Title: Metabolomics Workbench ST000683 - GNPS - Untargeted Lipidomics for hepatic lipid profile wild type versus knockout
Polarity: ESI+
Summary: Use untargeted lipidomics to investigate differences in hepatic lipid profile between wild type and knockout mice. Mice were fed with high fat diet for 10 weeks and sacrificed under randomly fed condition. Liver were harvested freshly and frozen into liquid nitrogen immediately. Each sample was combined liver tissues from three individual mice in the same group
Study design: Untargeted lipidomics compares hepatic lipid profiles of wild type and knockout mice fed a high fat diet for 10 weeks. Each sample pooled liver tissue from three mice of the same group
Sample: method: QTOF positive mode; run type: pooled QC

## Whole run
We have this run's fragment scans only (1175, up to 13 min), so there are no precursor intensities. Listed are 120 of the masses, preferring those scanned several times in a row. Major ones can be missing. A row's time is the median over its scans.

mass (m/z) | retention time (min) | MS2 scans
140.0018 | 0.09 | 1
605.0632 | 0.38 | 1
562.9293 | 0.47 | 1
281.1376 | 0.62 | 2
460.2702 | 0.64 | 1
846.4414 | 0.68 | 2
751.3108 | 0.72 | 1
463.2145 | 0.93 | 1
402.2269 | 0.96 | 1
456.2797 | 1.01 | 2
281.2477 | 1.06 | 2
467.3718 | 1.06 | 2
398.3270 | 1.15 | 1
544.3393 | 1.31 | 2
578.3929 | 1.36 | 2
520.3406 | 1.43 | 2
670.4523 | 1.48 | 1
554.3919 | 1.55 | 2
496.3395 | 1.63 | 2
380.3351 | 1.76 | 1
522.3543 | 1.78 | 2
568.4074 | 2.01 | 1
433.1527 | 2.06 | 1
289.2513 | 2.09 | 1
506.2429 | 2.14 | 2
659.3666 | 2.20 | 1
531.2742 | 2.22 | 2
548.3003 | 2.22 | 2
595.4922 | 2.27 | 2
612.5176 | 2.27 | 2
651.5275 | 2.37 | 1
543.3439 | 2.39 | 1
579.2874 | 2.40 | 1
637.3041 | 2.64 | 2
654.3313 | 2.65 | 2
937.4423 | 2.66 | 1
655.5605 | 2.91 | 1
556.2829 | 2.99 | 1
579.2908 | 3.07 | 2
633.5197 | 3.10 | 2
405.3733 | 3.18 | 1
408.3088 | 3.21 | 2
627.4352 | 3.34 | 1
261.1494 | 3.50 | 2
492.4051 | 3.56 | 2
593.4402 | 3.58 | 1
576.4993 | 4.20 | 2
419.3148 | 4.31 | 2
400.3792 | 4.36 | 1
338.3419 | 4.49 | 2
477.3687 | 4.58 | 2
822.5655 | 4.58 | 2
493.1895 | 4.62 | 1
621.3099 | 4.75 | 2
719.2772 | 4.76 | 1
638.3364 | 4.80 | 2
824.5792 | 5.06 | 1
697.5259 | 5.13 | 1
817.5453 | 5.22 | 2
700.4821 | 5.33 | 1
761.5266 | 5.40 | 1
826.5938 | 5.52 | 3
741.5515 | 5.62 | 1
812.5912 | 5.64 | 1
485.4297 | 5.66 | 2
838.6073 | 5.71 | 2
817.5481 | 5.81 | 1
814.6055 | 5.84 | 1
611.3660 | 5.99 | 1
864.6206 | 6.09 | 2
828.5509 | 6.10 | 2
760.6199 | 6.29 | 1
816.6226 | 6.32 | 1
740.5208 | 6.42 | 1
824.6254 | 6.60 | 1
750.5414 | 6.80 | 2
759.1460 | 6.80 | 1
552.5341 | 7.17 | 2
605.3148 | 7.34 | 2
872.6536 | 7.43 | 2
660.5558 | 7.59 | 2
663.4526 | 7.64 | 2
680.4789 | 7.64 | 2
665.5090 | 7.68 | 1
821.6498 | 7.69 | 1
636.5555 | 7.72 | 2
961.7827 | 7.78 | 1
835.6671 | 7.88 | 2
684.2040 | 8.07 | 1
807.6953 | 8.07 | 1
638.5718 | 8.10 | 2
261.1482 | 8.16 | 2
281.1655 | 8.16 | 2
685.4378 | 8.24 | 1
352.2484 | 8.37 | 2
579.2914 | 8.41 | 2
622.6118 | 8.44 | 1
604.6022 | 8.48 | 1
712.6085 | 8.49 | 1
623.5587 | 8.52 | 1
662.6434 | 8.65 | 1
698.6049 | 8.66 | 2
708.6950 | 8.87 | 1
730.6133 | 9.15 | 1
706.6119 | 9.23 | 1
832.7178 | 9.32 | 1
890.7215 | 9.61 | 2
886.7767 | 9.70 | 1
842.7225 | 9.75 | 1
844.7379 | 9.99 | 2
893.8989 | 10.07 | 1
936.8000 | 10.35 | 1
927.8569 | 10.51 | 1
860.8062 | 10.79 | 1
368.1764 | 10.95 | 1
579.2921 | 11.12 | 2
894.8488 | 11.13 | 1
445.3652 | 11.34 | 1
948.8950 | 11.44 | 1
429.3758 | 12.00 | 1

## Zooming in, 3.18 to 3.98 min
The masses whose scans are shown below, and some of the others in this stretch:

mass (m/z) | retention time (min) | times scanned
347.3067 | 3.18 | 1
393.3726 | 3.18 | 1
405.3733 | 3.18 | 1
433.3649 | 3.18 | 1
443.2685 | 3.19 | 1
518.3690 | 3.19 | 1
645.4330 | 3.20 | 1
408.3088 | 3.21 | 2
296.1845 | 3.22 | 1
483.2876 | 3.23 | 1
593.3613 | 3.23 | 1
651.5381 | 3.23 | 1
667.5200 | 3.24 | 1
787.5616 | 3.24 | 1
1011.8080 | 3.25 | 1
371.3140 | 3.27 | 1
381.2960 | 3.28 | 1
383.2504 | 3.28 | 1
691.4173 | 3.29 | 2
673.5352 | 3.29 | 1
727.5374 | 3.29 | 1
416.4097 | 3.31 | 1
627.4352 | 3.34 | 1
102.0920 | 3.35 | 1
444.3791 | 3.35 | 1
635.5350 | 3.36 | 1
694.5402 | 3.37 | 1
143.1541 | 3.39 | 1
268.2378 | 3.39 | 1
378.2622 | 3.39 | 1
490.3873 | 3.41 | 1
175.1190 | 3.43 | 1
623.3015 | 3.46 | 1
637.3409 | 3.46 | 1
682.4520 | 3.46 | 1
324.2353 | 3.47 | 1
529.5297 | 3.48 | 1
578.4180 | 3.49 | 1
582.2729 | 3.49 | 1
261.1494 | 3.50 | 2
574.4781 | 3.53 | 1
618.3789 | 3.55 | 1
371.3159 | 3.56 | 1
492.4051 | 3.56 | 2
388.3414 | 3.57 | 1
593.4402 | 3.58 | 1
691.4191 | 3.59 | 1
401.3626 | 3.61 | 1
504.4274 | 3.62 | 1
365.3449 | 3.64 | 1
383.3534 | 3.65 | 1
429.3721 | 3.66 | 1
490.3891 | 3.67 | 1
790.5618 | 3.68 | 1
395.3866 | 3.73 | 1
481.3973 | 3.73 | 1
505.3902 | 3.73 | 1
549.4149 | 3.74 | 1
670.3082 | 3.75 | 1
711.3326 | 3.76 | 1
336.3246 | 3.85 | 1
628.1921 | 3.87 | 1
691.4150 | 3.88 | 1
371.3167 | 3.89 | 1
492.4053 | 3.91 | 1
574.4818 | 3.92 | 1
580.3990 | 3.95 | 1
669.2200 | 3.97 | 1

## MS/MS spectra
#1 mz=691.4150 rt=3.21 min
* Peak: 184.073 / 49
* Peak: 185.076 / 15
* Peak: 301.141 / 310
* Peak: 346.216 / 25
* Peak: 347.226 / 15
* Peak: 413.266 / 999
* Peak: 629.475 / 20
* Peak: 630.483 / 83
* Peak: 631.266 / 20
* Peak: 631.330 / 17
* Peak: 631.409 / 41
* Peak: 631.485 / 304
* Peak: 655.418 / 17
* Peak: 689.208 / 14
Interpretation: Best ion formula, uncertain: C40H60NaO8+. This scan alone may not settle the call. (p = 0.83).
Assigned peaks: 301.141 = C16H22NaO4+

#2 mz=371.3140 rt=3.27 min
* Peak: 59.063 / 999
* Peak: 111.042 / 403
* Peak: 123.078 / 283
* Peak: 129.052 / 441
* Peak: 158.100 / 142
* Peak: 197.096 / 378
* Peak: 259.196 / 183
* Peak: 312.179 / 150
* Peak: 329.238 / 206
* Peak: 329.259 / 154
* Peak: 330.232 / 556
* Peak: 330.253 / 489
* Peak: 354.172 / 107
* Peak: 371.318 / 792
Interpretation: Best ion formula, uncertain: C22H43O4+. This scan alone may not settle the call.

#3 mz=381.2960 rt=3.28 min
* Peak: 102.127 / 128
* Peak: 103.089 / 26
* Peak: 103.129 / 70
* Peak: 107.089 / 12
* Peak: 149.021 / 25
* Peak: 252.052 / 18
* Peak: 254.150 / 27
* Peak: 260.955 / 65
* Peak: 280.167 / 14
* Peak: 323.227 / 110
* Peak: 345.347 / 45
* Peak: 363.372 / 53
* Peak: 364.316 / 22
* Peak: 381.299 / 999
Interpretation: Small ions: 102.127 C6H16N+.

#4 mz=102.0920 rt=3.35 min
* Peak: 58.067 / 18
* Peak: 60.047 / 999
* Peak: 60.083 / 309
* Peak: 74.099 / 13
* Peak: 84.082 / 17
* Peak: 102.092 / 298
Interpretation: Best ion formula, uncertain: C5H12NO+.

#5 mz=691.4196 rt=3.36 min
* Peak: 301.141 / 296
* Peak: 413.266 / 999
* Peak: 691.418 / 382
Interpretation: Best ion formula, uncertain: C40H60NaO8+. This scan alone may not settle the call. (p = 0.89).
Assigned peaks: 301.141 = C16H22NaO4+; 691.418 = C40H60NaO8+ precursor

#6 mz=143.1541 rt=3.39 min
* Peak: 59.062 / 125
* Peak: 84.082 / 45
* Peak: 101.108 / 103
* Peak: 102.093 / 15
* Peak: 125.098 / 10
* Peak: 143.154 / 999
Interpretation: C8H19N2+; most likely C8H18N2 as [M+H]+. No structure assigned. (p = 0.87). Likely class: Organonitrogen compounds.
Assigned peaks: 84.082 = C5H10N+ (loss of C3H9N); 101.108 = C5H13N2+ (loss of C3H6); 143.154 = C8H19N2+ precursor
Chance of each structure for C8H18N2 [M+H]+: N,N'-di(propan-2-yl)ethene-1,2-diamine, CC(C)NC=CNC(C)C 6%; N,N'-di(propan-2-yl)ethanimidamide, CC(=NC(C)C)NC(C)C 6%; none of these 88%

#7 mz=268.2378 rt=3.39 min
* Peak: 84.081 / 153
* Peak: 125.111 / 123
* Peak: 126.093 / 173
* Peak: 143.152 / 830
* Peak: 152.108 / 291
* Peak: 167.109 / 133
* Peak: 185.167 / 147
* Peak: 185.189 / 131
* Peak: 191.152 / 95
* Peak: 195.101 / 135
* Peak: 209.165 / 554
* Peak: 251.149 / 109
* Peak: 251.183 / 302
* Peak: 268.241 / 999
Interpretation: Precursor loses C3H9N to 209.165. Small ions: 152.108 C9H14NO+, 84.081 C5H10N+. Possible markers: 84.081 (lysine or pipecolate immonium).

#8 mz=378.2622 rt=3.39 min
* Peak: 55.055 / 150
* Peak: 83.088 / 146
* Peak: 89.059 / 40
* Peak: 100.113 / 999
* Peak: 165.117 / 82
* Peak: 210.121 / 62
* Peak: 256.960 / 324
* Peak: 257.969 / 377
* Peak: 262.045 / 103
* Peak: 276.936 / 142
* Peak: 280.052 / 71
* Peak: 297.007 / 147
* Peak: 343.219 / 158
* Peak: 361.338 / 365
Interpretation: Best ion formula, uncertain: C22H36NO4+. This scan alone may not settle the call.

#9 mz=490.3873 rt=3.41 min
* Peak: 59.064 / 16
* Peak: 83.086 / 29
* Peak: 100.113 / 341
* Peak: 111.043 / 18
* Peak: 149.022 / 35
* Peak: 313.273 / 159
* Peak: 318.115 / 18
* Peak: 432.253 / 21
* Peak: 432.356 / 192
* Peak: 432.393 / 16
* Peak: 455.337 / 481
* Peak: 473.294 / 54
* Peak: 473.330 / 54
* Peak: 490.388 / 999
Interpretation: Best ion formula, uncertain: C30H52NO4+. This scan alone may not settle the call.

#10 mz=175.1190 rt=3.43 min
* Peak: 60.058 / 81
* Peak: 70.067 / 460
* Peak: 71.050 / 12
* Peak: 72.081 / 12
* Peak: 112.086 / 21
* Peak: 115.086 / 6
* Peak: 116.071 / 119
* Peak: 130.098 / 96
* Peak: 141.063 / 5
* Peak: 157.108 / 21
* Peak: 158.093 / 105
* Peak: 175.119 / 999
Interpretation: [M+H]+, C6H14N4O2, N=C(N)NCCCC(N)C(=O)O, Arginine [level 2].
Assigned peaks: 72.081 = C4H10N+; 112.086 = C5H10N3+ (loss of CH5NO2); 115.086 = C5H11N2O+ (loss of CH4N2O); 116.071 = C5H10NO2+ from *CCCC(N)C(=O)O; 130.098 = C5H12N3O+ (loss of CH3NO); 157.108 = C6H13N4O+ (loss of H2O); 158.093 = C6H12N3O2+ (loss of NH3); 175.119 = C6H15N4O2+ precursor

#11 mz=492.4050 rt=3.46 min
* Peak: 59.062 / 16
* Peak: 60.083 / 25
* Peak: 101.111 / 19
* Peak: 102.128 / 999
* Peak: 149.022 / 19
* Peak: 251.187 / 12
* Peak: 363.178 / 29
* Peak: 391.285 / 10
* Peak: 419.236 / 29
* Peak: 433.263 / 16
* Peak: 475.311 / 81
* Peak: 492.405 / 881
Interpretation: Best ion formula, uncertain: C30H54NO4+. This scan alone may not settle the call. (p = 0.79)

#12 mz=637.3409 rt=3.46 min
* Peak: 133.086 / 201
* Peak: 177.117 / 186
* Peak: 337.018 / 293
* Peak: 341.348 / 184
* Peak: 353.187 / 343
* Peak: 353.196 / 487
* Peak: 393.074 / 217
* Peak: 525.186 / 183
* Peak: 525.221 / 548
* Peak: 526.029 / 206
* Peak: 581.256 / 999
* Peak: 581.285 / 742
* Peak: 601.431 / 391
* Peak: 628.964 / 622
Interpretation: Small ions: 133.086 C6H13O3+. Possible markers: 133.086 (polyethylene glycol unit).

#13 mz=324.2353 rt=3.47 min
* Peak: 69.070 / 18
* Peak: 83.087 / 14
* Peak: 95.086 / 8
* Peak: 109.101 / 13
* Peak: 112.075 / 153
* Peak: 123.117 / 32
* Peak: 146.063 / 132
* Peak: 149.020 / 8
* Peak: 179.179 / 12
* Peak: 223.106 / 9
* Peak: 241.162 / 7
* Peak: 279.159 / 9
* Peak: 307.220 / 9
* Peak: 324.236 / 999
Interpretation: Best ion formula, uncertain: C19H34NOS+. (p = 0.51).
Assigned peaks: 69.070 = C5H9+; 95.086 = C7H11+; 109.101 = C8H13+; 112.075 = C6H10NO+; 123.117 = C9H15+; 146.063 = C6H12NOS+; 179.179 = C13H23+; 241.162 = C14H25OS+ (loss of C5H9N); 324.236 = C19H34NOS+ precursor

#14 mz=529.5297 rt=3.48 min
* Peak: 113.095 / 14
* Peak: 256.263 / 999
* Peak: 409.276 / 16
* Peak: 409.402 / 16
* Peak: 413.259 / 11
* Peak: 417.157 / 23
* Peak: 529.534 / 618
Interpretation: Formula candidates: C32H69N2O3+ 0.68. If right, neutral C32H68N2O3, [M+H]+.

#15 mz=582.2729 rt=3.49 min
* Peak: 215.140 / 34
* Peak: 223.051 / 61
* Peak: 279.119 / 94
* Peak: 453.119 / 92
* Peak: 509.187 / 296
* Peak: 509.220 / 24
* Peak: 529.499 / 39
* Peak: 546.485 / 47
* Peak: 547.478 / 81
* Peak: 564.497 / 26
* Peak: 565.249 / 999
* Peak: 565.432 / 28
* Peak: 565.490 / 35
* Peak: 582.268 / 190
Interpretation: Best ion formula, uncertain: C29H46NO7P2+. (p = 0.59).
Assigned peaks: 223.051 = C11H12O3P+; 509.187 = C25H35O7P2+ (loss of C4H11N); 565.249 = C29H43O7P2+ (loss of NH3); 582.268 = C29H46NO7P2+ precursor

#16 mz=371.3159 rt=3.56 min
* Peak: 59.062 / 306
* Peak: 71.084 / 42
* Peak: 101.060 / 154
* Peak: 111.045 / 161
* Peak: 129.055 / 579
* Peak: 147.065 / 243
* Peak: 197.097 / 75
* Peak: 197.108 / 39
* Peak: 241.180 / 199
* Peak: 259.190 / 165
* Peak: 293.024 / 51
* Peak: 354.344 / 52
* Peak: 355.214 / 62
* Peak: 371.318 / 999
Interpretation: C22H43O4+; most likely C22H42O4 as [M+H]+. No structure assigned. (p = 0.87). Likely class: Fatty Acyls. This scan alone may not settle the call.
Assigned peaks: 101.060 = C5H9O2+; 129.055 = C6H9O3+; 147.065 = C6H11O4+; 241.180 = C14H25O3+; 259.190 = C14H27O4+; 371.318 = C22H43O4+ precursor
Chance of each structure for C22H42O4 [M+H]+: Dioctyl adipate, CCCCCCCCOC(=O)CCCCC(=O)OCCCCCCCC 29%; Di(2-ethylhexyl) adipate, CCCCC(CC)COC(=O)CCCCC(=O)OCC(CC)CCCC 17%; none of these 54%

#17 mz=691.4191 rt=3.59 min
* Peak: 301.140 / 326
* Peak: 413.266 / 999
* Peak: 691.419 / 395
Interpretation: Best ion formula, uncertain: C40H60NaO8+. This scan alone may not settle the call. (p = 0.84).
Assigned peaks: 301.140 = C16H22NaO4+; 691.419 = C40H60NaO8+ precursor

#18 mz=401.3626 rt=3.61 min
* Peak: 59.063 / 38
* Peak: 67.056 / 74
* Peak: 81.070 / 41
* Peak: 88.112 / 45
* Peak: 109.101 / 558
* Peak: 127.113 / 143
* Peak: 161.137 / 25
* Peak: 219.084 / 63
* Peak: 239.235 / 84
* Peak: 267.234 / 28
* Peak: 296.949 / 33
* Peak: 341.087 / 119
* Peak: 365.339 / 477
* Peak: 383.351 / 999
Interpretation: Best ion formula, uncertain: C24H49O4+. Another ion of the same compound would help confirm this. (p = 0.64).
Assigned peaks: 81.070 = C6H9+; 109.101 = C8H13+; 383.351 = C24H47O3+ (loss of H2O)

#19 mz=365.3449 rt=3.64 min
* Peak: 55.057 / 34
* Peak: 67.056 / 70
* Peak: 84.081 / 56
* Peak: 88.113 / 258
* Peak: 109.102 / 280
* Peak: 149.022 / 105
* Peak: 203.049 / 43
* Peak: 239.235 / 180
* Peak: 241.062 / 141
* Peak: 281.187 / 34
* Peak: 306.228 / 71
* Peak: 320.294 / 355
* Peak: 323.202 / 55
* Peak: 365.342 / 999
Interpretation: Small ions: 88.113 C5H14N+, 84.081 C5H10N+. Possible markers: 84.081 (lysine or pipecolate immonium).

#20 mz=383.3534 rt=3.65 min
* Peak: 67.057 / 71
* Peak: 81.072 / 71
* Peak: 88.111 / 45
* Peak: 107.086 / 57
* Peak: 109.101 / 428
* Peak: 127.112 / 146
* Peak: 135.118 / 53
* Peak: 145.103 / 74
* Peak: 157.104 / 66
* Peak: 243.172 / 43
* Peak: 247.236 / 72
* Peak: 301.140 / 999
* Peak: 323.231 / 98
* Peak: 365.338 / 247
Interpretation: Small ions: 127.112 C8H15O+, 109.101 C8H13+, 107.086 C8H11+.

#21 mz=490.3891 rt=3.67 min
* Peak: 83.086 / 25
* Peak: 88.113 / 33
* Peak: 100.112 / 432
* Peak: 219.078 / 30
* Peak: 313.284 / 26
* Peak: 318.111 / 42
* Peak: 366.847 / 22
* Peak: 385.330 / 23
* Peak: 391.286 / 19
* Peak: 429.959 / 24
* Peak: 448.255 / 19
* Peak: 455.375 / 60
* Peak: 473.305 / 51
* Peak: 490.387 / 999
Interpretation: Best ion formula, uncertain: C30H52NO4+. (p = 0.56).
Assigned peaks: 83.086 = C6H11+; 100.112 = C6H14N+; 385.330 = C23H45O4+; 391.286 = C24H39O4+ (loss of C6H13N); 455.375 = C30H49NO2+•; 490.387 = C30H52NO4+ precursor

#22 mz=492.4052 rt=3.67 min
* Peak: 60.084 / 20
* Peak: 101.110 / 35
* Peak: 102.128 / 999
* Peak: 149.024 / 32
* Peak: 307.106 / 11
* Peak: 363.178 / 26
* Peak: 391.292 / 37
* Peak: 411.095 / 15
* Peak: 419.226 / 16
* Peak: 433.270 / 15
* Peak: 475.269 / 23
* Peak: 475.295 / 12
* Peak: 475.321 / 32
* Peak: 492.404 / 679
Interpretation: Small ions: 102.128 C6H16N+. Formula candidates: C30H54NO4+ 0.65. If right, neutral C30H53NO4, [M+H]+.

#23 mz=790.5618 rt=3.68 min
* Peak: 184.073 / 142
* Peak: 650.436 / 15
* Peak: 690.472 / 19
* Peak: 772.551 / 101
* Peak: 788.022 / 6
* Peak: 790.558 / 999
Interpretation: Best ion formula, uncertain: C42H81NO10P+. (p = 0.90). Likely class: Glycerophospholipids.
Assigned peaks: 184.073 = C5H15NO4P+; 650.436 = C33H65NO9P+; 690.472 = C36H69NO9P+; 772.551 = C42H79NO9P+ (loss of H2O); 790.558 = C42H81NO10P+ precursor

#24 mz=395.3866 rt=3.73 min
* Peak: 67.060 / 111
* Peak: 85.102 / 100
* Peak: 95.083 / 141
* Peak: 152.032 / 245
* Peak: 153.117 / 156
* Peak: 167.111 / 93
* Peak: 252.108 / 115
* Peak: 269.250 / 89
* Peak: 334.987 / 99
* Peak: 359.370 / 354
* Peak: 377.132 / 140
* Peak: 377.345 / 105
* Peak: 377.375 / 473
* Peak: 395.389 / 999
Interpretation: Best ion formula, uncertain: C26H51O2+.

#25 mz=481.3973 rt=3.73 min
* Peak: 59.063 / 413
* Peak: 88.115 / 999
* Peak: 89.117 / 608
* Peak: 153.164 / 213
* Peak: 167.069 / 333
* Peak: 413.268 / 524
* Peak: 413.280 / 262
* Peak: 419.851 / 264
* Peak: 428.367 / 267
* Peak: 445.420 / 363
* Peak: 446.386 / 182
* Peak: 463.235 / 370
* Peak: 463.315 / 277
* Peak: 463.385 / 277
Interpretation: Precursor loses H2O to 463.385, HCl to 445.420. Small ions: 153.164 C11H21+.

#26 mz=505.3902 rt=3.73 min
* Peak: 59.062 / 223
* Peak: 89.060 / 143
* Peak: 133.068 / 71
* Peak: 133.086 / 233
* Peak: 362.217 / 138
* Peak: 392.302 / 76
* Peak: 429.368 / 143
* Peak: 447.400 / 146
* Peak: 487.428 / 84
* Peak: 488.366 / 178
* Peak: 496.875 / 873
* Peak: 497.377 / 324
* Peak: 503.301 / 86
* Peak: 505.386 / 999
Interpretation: Precursor loses NH3 to 488.366. Small ions: 89.060 C4H9O2+. Possible markers: 89.060 (polyethylene glycol unit).

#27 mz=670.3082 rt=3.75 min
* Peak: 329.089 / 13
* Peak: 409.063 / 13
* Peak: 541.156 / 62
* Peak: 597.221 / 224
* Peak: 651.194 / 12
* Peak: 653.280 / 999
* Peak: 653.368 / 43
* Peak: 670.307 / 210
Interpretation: Precursor loses NH3 to 653.280. Formula candidates: C32H48NO14+ 0.35.

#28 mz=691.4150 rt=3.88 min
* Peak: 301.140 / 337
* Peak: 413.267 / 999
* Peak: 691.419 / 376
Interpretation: Best ion formula, uncertain: C40H60NaO8+. This scan alone may not settle the call. (p = 0.76).
Assigned peaks: 301.140 = C16H22NaO4+; 691.419 = C40H60NaO8+ precursor

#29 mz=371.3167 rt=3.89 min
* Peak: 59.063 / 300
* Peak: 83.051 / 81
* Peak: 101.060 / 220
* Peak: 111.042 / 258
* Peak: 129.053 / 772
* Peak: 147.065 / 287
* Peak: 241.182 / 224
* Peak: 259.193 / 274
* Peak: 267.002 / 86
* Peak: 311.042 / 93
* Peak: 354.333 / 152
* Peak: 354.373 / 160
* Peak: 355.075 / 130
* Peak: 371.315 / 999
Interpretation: Best ion formula, uncertain: C22H43O4+. This scan alone may not settle the call.

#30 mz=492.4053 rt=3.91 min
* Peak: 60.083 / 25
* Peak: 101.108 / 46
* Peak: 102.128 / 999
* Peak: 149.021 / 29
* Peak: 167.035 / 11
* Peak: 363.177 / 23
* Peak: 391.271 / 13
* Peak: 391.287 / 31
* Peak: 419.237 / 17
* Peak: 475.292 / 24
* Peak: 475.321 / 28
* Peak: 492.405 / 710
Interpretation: Best ion formula, uncertain: C30H54NO4+. (p = 0.81)

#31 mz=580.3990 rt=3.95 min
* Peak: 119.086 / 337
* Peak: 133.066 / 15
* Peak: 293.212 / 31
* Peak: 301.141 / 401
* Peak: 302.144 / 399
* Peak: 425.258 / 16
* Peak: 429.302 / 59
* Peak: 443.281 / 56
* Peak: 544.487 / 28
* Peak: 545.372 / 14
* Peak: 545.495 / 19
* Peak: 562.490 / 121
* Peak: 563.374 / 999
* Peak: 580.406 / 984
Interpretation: Precursor loses NH3 to 563.374. Small ions: 119.086 C9H11+.

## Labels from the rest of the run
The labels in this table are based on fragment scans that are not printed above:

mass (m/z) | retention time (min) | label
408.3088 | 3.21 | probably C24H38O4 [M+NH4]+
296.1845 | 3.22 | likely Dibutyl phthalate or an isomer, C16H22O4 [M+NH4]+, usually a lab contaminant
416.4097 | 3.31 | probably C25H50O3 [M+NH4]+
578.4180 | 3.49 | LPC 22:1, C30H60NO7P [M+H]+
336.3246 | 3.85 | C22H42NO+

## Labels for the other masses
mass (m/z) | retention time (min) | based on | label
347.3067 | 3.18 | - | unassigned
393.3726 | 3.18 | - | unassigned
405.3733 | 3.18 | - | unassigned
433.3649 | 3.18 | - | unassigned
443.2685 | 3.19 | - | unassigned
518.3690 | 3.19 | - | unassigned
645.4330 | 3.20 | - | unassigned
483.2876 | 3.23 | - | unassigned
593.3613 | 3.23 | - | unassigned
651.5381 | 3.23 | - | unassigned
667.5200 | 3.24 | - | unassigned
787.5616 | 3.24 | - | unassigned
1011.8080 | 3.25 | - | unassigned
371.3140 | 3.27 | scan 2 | tentatively C22H43O4+
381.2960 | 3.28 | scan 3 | unassigned
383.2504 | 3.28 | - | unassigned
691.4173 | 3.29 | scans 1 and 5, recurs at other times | tentatively C40H60NaO8+ (perhaps background, or a peak's tail)
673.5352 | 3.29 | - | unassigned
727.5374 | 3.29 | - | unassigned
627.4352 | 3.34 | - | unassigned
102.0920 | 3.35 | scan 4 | tentatively C5H12NO+
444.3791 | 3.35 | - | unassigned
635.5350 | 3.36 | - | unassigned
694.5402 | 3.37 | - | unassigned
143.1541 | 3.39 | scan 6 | probably C8H18N2 [M+H]+
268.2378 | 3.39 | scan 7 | unassigned
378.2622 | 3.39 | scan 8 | tentatively C22H36NO4+
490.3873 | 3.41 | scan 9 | tentatively C30H52NO4+
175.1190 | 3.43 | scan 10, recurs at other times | putatively Arginine, C6H14N4O2 [M+H]+ (perhaps background, or a peak's tail)
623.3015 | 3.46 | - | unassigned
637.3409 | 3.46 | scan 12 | unassigned
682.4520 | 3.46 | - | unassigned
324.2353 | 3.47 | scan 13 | tentatively C19H34NOS+
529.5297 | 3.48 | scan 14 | unassigned
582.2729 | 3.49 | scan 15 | tentatively C29H46NO7P2+
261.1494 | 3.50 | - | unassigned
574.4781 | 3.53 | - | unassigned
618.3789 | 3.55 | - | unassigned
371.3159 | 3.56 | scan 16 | probably C22H42O4 [M+H]+
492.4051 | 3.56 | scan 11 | tentatively C30H54NO4+
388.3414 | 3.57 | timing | probably [M+NH4]+ of the molecule that gives 371.3159 (C22H42O4)
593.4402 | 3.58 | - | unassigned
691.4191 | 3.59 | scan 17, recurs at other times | tentatively C40H60NaO8+ (perhaps background, or a peak's tail)
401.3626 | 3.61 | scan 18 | tentatively C24H49O4+
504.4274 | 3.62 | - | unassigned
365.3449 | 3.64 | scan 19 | unassigned
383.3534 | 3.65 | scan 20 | unassigned
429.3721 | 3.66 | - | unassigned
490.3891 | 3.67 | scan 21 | tentatively C30H52NO4+
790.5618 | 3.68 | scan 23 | tentatively C42H81NO10P+
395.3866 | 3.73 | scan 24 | tentatively C26H51O2+
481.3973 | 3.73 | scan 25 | unassigned
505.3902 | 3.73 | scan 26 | unassigned
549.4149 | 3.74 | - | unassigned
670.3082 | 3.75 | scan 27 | unassigned
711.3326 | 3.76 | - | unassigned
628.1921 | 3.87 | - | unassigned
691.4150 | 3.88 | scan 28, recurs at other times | tentatively C40H60NaO8+ (perhaps background, or a peak's tail)
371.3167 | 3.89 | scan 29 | tentatively C22H43O4+
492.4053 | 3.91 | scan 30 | tentatively C30H54NO4+
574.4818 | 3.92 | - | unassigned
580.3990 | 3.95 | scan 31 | unassigned
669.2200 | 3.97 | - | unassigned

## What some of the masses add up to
- At 3.56 min, 2 masses probably come from one molecule, C22H42O4: 371.3159 [M+H]+ and 388.3414 [M+NH4]+.